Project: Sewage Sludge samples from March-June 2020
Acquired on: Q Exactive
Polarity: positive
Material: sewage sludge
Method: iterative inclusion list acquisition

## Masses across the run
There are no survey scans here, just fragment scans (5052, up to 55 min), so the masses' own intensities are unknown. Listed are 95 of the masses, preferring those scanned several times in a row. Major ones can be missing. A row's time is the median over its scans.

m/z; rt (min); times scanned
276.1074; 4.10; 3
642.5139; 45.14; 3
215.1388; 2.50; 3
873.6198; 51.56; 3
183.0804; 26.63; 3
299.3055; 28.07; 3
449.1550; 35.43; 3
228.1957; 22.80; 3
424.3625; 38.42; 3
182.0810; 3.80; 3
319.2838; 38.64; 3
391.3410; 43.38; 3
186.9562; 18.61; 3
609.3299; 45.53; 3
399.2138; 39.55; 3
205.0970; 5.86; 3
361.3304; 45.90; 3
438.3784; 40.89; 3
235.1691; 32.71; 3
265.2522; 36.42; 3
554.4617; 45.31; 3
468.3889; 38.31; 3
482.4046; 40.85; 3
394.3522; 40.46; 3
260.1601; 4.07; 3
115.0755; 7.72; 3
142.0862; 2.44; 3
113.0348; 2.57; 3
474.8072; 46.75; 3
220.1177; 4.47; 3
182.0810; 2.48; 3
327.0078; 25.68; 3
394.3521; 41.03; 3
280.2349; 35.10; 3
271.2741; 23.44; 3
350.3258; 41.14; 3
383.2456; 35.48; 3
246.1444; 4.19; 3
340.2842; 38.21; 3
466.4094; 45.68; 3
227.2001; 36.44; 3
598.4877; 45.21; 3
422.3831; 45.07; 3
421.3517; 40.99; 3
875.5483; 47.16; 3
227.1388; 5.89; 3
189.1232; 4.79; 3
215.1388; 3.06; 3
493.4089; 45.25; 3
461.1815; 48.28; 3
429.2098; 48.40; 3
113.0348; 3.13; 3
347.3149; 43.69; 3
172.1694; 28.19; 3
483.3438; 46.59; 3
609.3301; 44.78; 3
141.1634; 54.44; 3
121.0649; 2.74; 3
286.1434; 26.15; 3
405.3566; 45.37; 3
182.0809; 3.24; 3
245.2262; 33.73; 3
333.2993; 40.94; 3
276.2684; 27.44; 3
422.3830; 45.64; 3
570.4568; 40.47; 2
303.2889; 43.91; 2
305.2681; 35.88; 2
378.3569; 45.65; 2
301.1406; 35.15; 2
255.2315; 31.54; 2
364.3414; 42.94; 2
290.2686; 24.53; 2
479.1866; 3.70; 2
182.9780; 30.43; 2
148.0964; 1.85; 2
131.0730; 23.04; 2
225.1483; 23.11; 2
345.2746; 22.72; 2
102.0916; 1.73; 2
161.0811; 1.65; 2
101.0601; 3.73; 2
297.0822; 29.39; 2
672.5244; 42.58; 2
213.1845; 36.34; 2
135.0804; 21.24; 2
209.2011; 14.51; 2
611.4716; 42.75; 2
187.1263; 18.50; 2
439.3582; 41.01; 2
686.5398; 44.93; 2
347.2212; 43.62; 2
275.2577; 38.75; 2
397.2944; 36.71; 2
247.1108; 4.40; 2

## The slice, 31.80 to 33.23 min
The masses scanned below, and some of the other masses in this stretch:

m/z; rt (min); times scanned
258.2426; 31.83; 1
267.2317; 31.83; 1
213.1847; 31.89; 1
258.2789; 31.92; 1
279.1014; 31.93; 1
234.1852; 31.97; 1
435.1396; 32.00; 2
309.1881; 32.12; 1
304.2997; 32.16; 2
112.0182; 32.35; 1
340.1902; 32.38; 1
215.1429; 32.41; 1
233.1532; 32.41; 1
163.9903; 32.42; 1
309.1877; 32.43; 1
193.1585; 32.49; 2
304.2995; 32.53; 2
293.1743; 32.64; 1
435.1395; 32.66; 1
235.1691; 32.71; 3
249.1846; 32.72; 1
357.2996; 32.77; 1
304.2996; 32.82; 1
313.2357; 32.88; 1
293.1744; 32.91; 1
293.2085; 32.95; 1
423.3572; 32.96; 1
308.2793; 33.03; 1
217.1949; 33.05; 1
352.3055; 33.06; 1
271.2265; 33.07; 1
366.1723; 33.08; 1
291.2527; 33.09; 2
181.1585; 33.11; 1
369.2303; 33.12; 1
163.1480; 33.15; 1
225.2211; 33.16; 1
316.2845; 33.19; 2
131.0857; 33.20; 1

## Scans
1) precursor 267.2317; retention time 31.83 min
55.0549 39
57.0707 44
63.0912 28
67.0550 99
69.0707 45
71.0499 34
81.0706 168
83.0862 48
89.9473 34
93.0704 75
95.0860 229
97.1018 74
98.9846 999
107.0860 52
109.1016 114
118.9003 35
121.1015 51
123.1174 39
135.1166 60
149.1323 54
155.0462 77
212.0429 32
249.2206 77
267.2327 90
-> Ion C17H31O2+, likely [M+H]+ of C17H30O2; structure open. Some main peaks are unassigned, so the spectrum may be mixed.

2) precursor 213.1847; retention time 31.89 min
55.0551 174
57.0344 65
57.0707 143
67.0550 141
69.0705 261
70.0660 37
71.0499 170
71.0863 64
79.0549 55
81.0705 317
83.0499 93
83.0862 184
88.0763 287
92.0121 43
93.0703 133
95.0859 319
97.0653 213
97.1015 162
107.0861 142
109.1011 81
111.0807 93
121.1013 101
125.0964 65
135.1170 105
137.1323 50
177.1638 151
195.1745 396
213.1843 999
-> Ion C13H25O2+, likely [M+H]+ of C13H24O2; structure open.
Peaks: 55.0551 = C4H7+ (loss of C9H18O2) | 57.0344 = C3H5O+ (loss of C10H20O) | 57.0707 = C4H9+ (loss of C9H16O2) | 67.0550 = C5H7+ (loss of C8H18O2) | 69.0705 = C5H9+ (loss of C8H16O2) | 71.0499 = C4H7O+ (loss of C9H18O) | 71.0863 = C5H11+ (loss of C8H14O2) | 79.0549 = C6H7+ | 81.0705 = C6H9+ (loss of C7H16O2) | 83.0499 = C5H7O+ (loss of C8H18O) | 83.0862 = C6H11+ (loss of C7H14O2) | 93.0703 = C7H9+ | 95.0859 = C7H11+ (loss of C6H14O2) | 97.0653 = C6H9O+ (loss of C7H16O) | 97.1015 = C7H13+ (loss of C6H12O2) | 107.0861 = C8H11+ | 109.1011 = C8H13+ (loss of C5H12O2) | 111.0807 = C7H11O+ (loss of C6H14O) | 125.0964 = C8H13O+ (loss of C5H12O) | 135.1170 = C10H15+ | 137.1323 = C10H17+ (loss of C3H8O2) | 177.1638 = C13H21+ (loss of 2 H2O) | 195.1745 = C13H23O+ (loss of H2O) | 213.1843 = C13H25O2+ (precursor)

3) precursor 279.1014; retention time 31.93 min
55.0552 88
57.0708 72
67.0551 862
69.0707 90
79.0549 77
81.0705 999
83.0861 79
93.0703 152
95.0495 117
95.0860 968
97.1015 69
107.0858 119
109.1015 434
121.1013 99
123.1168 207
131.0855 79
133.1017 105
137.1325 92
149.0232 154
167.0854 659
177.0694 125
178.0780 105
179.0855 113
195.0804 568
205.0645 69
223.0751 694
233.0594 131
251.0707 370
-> Ion C18H15O3+, likely [M+H]+ of C18H14O3; structure open.
Candidates for C18H14O3 [M+H]+, with the chance of each: 2-ethoxy-3-phenylnaphthalene-1,4-dione, CCOC1=C(c2ccccc2)C(=O)c2ccccc2C1=O (0.35) | 2-ethoxy-6-phenylnaphthalene-1,4-dione, CCOC1=CC(=O)c2cc(-c3ccccc3)ccc2C1=O (0.05) | other (0.60)
Peaks: 55.0552 = C4H7+ | 67.0551 = C5H7+ | 79.0549 = C6H7+ | 81.0705 = C6H9+ (loss of C12H6O3) | 93.0703 = C7H9+ (loss of C11H6O3) | 95.0495 = C6H7O+ (loss of C12H8O2) | 131.0855 = C10H11+ (loss of C8H4O3) | 149.0232 = C8H5O3+ (loss of C10H10) | 167.0854 = C13H11+ (loss of C5H4O3) | 178.0780 = C14H10+• | 179.0855 = C14H11+ (loss of C4H4O3) | 195.0804 = C14H11O+ (loss of C4H4O2) | 205.0645 = C15H9O+ (loss of C3H6O2) | 251.0707 = C16H11O3+ (loss of C2H4)

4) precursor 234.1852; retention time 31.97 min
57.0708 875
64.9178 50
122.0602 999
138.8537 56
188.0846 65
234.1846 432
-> Ion C15H24NO+, likely [M+H]+ of C15H23NO; structure open.
Peaks: 57.0708 = C4H9+ (loss of C11H15NO) | 122.0602 = C7H8NO+ (loss of C8H16) | 234.1846 = C15H24NO+ (precursor)

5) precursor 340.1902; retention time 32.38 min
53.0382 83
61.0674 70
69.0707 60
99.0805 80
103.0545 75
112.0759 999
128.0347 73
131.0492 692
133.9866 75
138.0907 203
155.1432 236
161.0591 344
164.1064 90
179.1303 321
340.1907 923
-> The ion is C21H26NO3+. Class: Benzodioxoles.
Peaks: 53.0382 = C4H5+ | 69.0707 = C5H9+ | 99.0805 = C6H11O+ | 103.0545 = C8H7+ | 112.0759 = C6H10NO+ | 128.0347 = C5H6NO3+ | 131.0492 = C9H7O+ | 155.1432 = C10H19O+ (loss of C11H7NO2) | 179.1303 = C11H17NO+• | 340.1907 = C21H26NO3+ (precursor)

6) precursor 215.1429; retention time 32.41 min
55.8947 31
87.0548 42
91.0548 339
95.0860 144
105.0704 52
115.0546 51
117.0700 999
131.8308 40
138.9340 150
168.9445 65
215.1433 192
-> The ion is C15H19O+.
Peaks: 91.0548 = C7H7+ (loss of C8H12O) | 95.0860 = C7H11+ (loss of C8H8O) | 105.0704 = C8H9+ (loss of C7H10O) | 115.0546 = C9H7+ (loss of C6H12O) | 117.0700 = C9H9+ (loss of C6H10O) | 215.1433 = C15H19O+ (precursor)

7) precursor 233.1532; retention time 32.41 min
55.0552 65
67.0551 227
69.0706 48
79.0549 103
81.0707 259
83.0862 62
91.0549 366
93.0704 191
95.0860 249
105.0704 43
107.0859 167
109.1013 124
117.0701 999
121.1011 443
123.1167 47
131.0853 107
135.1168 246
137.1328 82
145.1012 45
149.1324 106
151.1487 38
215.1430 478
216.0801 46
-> The ion is C15H21O2+.
Peaks: 55.0552 = C4H7+ (loss of C11H14O2) | 67.0551 = C5H7+ (loss of C10H14O2) | 69.0706 = C5H9+ (loss of C10H12O2) | 79.0549 = C6H7+ (loss of C9H14O2) | 81.0707 = C6H9+ (loss of C9H12O2) | 83.0862 = C6H11+ (loss of C9H10O2) | 91.0549 = C7H7+ (loss of C8H14O2) | 93.0704 = C7H9+ (loss of C8H12O2) | 95.0860 = C7H11+ (loss of C8H10O2) | 105.0704 = C8H9+ (loss of C7H12O2) | 107.0859 = C8H11+ (loss of C7H10O2) | 109.1013 = C8H13+ (loss of C7H8O2) | 117.0701 = C9H9+ (loss of C6H12O2) | 121.1011 = C9H13+ (loss of C6H8O2) | 123.1167 = C9H15+ (loss of C6H6O2) | 131.0853 = C10H11+ (loss of C5H10O2) | 135.1168 = C10H15+ (loss of C5H6O2) | 137.1328 = C10H17+ (loss of C5H4O2) | 145.1012 = C11H13+ (loss of C4H8O2) | 149.1324 = C11H17+ (loss of C4H4O2) | 215.1430 = C15H19O+ (loss of H2O)

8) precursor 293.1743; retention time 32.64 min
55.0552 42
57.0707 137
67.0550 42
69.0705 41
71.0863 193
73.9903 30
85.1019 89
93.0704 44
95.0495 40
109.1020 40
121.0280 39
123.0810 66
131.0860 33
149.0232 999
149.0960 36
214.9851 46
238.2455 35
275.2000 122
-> Ion C17H25O4+, likely [M+H]+ of C17H24O4; structure open. Class: Benzene and substituted derivatives.
Candidates for C17H24O4 [M+H]+, with the chance of each: monoisononyl phthalate, CC(C)CCCCCCOC(=O)c1ccccc1C(=O)O (0.10) | other (0.90)
Peaks: 55.0552 = C4H7+ | 57.0707 = C4H9+ | 67.0550 = C5H7+ | 69.0705 = C5H9+ | 71.0863 = C5H11+ | 85.1019 = C6H13+ | 93.0704 = C7H9+ | 95.0495 = C6H7O+ (loss of C11H18O3) | 109.1020 = C8H13+ (loss of C9H12O4) | 123.0810 = C8H11O+ (loss of C9H14O3) | 149.0232 = C8H5O3+ (loss of C9H20O)

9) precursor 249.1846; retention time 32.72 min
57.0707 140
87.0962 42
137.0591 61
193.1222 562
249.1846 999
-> Likely 3',5'-Bis(tert-butyl)-4'-hydroxyacetophenone, CC(=O)c1cc(C(C)(C)C)c(O)c(C(C)(C)C)c1 (C16H24O2, [M+H]+).
Candidates for C16H24O2 [M+H]+, with the chance of each: 3',5'-Bis(tert-butyl)-4'-hydroxyacetophenone, CC(=O)c1cc(C(C)(C)C)c(O)c(C(C)(C)C)c1 (0.76) | 1-(3,5-ditert-butyl-2-hydroxyphenyl)ethanone, CC(=O)c1cc(C(C)(C)C)cc(C(C)(C)C)c1O (0.03) | 7-tert-butyl-2,2,8-trimethyl-3,4-dihydrochromen-6-ol, Cc1c2c(cc(O)c1C(C)(C)C)CCC(C)(C)O2 (0.03) | other (0.18)
Peaks: 57.0707 = C4H9+ (loss of C12H16O2) | 193.1222 = C12H17O2+ (loss of C4H8) | 249.1846 = C16H25O2+ (precursor)

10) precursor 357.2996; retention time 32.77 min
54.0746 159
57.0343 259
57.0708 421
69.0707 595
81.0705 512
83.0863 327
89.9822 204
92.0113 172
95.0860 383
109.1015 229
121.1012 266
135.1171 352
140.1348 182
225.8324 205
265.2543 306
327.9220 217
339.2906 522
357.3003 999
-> Ion C21H41O4+, likely [M+H]+ of C21H40O4; structure open.
Peaks: 57.0343 = C3H5O+ | 57.0708 = C4H9+ | 69.0707 = C5H9+ | 81.0705 = C6H9+ | 83.0863 = C6H11+ | 95.0860 = C7H11+ | 109.1015 = C8H13+ | 121.1012 = C9H13+ | 135.1171 = C10H15+ | 265.2543 = C18H33O+ (loss of C3H8O3) | 339.2906 = C21H39O3+ (loss of H2O) | 357.3003 = C21H41O4+ (precursor)

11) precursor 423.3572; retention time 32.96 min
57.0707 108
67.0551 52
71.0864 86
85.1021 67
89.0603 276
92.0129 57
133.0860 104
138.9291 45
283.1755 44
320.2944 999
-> The ion is C25H47N2O3+.

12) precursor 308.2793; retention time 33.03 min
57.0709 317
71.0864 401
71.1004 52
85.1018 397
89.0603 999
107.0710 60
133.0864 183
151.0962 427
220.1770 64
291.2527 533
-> Ion C16H38NO4+, likely [M+NH4]+ of C16H34O4; structure open. Class: Organooxygen compounds.
Candidates for C16H34O4 [M+NH4]+, with the chance of each: 2-[2-(2-decoxyethoxy)ethoxy]ethanol, CCCCCCCCCCOCCOCCOCCO (0.49) | 2-[2-[2-(8-methylnonoxy)ethoxy]ethoxy]ethanol, CC(C)CCCCCCCOCCOCCOCCO (0.14) | 2-[2-[2-(3-methylnonoxy)ethoxy]ethoxy]ethanol, CCCCCCC(C)CCOCCOCCOCCO (0.06) | 2-[2-[2-(7-methylnonoxy)ethoxy]ethoxy]ethanol, CCC(C)CCCCCCOCCOCCOCCO (0.04) | other (0.27)
Peaks: 57.0709 = C4H9+ | 71.0864 = C5H11+ | 85.1018 = C6H13+ | 107.0710 = C4H11O3+ | 151.0962 = C6H15O4+ (loss of C10H23N)

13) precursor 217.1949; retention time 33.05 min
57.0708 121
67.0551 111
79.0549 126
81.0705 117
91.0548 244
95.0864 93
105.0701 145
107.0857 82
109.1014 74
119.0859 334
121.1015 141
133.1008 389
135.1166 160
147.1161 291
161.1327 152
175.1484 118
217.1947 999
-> The ion is C16H25+.
Peaks: 57.0708 = C4H9+ (loss of C12H16) | 67.0551 = C5H7+ (loss of C11H18) | 79.0549 = C6H7+ (loss of C10H18) | 81.0705 = C6H9+ (loss of C10H16) | 91.0548 = C7H7+ (loss of C9H18) | 95.0864 = C7H11+ (loss of C9H14) | 105.0701 = C8H9+ (loss of C8H16) | 107.0857 = C8H11+ (loss of C8H14) | 109.1014 = C8H13+ (loss of C8H12) | 119.0859 = C9H11+ (loss of C7H14) | 121.1015 = C9H13+ (loss of C7H12) | 133.1008 = C10H13+ (loss of C6H12) | 135.1166 = C10H15+ (loss of C6H10) | 161.1327 = C12H17+ (loss of C4H8) | 175.1484 = C13H19+ (loss of C3H6) | 217.1947 = C16H25+ (precursor)

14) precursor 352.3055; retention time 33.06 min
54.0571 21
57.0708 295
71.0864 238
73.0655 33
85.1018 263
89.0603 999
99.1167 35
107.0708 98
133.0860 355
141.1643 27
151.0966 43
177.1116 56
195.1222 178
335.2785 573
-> Ion C18H42NO5+, likely [M+NH4]+ of C18H38O5; structure open. Class: Organooxygen compounds.
Candidates for C18H38O5 [M+NH4]+, with the chance of each: 2-[2-[2-(2-decoxyethoxy)ethoxy]ethoxy]ethanol, CCCCCCCCCCOCCOCCOCCOCCO (0.37) | 2-[2-[2-[2-(8-methylnonoxy)ethoxy]ethoxy]ethoxy]ethanol, CC(C)CCCCCCCOCCOCCOCCOCCO (0.05) | other (0.58)
Peaks: 57.0708 = C4H9+ | 71.0864 = C5H11+ | 85.1018 = C6H13+ | 107.0708 = C4H11O3+ | 151.0966 = C6H15O4+

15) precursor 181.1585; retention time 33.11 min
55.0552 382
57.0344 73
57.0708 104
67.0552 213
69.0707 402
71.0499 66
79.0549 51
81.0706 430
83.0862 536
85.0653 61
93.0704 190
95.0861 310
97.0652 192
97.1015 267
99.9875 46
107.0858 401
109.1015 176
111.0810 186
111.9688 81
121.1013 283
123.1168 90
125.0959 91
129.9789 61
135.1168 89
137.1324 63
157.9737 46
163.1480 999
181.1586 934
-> The ion is C12H21O+.
Peaks: 55.0552 = C4H7+ (loss of C8H14O) | 57.0344 = C3H5O+ (loss of C9H16) | 57.0708 = C4H9+ (loss of C8H12O) | 67.0552 = C5H7+ (loss of C7H14O) | 69.0707 = C5H9+ (loss of C7H12O) | 71.0499 = C4H7O+ (loss of C8H14) | 79.0549 = C6H7+ (loss of C6H14O) | 81.0706 = C6H9+ (loss of C6H12O) | 83.0862 = C6H11+ (loss of C6H10O) | 85.0653 = C5H9O+ (loss of C7H12) | 93.0704 = C7H9+ (loss of C5H12O) | 95.0861 = C7H11+ (loss of C5H10O) | 97.0652 = C6H9O+ (loss of C6H12) | 97.1015 = C7H13+ (loss of C5H8O) | 107.0858 = C8H11+ (loss of C4H10O) | 109.1015 = C8H13+ (loss of C4H8O) | 111.0810 = C7H11O+ (loss of C5H10) | 121.1013 = C9H13+ (loss of C3H8O) | 123.1168 = C9H15+ (loss of C3H6O) | 125.0959 = C8H13O+ (loss of C4H8) | 135.1168 = C10H15+ (loss of C2H6O) | 137.1324 = C10H17+ (loss of C2H4O) | 163.1480 = C12H19+ (loss of H2O) | 181.1586 = C12H21O+ (precursor)

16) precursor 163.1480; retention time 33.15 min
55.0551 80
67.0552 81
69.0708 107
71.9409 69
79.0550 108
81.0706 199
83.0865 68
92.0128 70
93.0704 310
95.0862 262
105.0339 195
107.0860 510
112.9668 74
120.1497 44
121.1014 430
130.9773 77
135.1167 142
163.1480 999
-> The ion is C12H19+. May be an in-source fragment.
Peaks: 55.0551 = C4H7+ (loss of C8H12) | 67.0552 = C5H7+ (loss of C7H12) | 69.0708 = C5H9+ (loss of C7H10) | 79.0550 = C6H7+ (loss of C6H12) | 81.0706 = C6H9+ (loss of C6H10) | 83.0865 = C6H11+ (loss of C6H8) | 93.0704 = C7H9+ (loss of C5H10) | 95.0862 = C7H11+ (loss of C5H8) | 107.0860 = C8H11+ (loss of C4H8) | 121.1014 = C9H13+ (loss of C3H6) | 135.1167 = C10H15+ (loss of C2H4) | 163.1480 = C12H19+ (precursor)

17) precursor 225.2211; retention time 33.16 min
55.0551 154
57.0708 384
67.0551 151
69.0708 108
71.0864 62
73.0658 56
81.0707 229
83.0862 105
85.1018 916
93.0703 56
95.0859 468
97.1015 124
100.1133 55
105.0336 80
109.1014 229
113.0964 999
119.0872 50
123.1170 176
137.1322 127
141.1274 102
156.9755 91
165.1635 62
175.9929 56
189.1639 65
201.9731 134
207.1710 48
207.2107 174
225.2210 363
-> The ion is C15H29O+.
Peaks: 55.0551 = C4H7+ (loss of C11H22O) | 57.0708 = C4H9+ (loss of C11H20O) | 67.0551 = C5H7+ (loss of C10H22O) | 69.0708 = C5H9+ (loss of C10H20O) | 71.0864 = C5H11+ (loss of C10H18O) | 73.0658 = C4H9O+ (loss of C11H20) | 81.0707 = C6H9+ (loss of C9H20O) | 83.0862 = C6H11+ (loss of C9H18O) | 85.1018 = C6H13+ (loss of C9H16O) | 93.0703 = C7H9+ | 95.0859 = C7H11+ (loss of C8H18O) | 97.1015 = C7H13+ (loss of C8H16O) | 109.1014 = C8H13+ (loss of C7H16O) | 113.0964 = C7H13O+ (loss of C8H16) | 123.1170 = C9H15+ (loss of C6H14O) | 137.1322 = C10H17+ (loss of C5H12O) | 141.1274 = C9H17O+ (loss of C6H12) | 165.1635 = C12H21+ (loss of C3H8O) | 207.2107 = C15H27+ (loss of H2O) | 225.2210 = C15H29O+ (precursor)

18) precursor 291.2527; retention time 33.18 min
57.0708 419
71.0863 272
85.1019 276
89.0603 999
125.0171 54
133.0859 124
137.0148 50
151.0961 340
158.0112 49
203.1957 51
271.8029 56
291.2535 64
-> Appears at about the same time as scan 12, and the two masses fit one molecule, C16H34O4, as [M+NH4]+ there and [M+H]+ here. [M+H]+ of C16H34O4; a weak lead is 2-[2-(2-decoxyethoxy)ethoxy]ethanol, CCCCCCCCCCOCCOCCOCCO or something close to it. Class: Organooxygen compounds.
Peaks: 57.0708 = C4H9+ | 71.0863 = C5H11+ | 85.1019 = C6H13+ | 151.0961 = C6H15O4+ (loss of C10H20) | 291.2535 = C16H35O4+ (precursor)

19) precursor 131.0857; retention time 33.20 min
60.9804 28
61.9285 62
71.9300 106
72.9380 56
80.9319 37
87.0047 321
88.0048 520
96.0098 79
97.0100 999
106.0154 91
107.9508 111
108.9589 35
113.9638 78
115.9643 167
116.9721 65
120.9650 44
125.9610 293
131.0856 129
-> Tentative composition C10H11+. May be an in-source fragment. Some main peaks are unassigned, so the spectrum may be mixed.

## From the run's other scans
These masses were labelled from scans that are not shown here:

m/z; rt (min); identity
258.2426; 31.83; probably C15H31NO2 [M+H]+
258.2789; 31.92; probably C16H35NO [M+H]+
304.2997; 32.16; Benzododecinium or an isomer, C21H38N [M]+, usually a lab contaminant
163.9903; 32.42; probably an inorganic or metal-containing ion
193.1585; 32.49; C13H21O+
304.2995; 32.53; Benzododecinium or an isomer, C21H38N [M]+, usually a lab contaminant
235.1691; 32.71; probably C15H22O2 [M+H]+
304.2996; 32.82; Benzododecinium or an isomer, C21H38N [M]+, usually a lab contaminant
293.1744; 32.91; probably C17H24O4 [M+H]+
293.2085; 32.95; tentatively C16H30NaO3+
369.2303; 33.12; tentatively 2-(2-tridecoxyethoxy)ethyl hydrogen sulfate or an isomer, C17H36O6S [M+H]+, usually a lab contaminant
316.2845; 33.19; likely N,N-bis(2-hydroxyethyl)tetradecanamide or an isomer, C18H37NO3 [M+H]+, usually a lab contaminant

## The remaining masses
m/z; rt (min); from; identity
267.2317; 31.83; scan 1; probably C17H30O2 [M+H]+ (the spectrum may be mixed)
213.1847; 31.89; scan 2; probably C13H24O2 [M+H]+
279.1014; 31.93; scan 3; probably C18H14O3 [M+H]+
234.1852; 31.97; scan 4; probably C15H23NO [M+H]+
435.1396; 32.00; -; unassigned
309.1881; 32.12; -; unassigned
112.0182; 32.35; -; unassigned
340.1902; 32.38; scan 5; C21H26NO3+
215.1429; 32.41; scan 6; C15H19O+
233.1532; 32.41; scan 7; C15H21O2+
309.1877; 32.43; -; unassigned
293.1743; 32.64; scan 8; probably C17H24O4 [M+H]+
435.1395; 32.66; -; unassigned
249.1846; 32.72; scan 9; likely 3',5'-Bis(tert-butyl)-4'-hydroxyacetophenone, C16H24O2 [M+H]+, usually a lab contaminant
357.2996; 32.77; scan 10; probably C21H40O4 [M+H]+
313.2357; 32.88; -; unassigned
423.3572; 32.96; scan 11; probably C25H47N2O3+
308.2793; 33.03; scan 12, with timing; probably [M+NH4]+ of the molecule that gives 291.2527 (tentatively 2-[2-(2-decoxyethoxy)ethoxy]ethanol or an isomer), usually a lab contaminant
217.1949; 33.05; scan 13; C16H25+
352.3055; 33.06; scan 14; probably C18H38O5 [M+NH4]+
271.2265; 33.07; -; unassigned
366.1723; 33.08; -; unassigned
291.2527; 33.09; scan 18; tentatively 2-[2-(2-decoxyethoxy)ethoxy]ethanol or an isomer, C16H34O4 [M+H]+, usually a lab contaminant
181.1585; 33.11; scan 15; C12H21O+
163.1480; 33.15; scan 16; C12H19+
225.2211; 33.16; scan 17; C15H29O+
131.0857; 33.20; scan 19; tentatively C10H11+ (the spectrum may be mixed)

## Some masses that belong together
- At 33.09 min, 2 masses probably come from one molecule, tentatively 2-[2-(2-decoxyethoxy)ethoxy]ethanol or an isomer (C16H34O4), usually a lab contaminant: 291.2527 [M+H]+ and 308.2793 [M+NH4]+.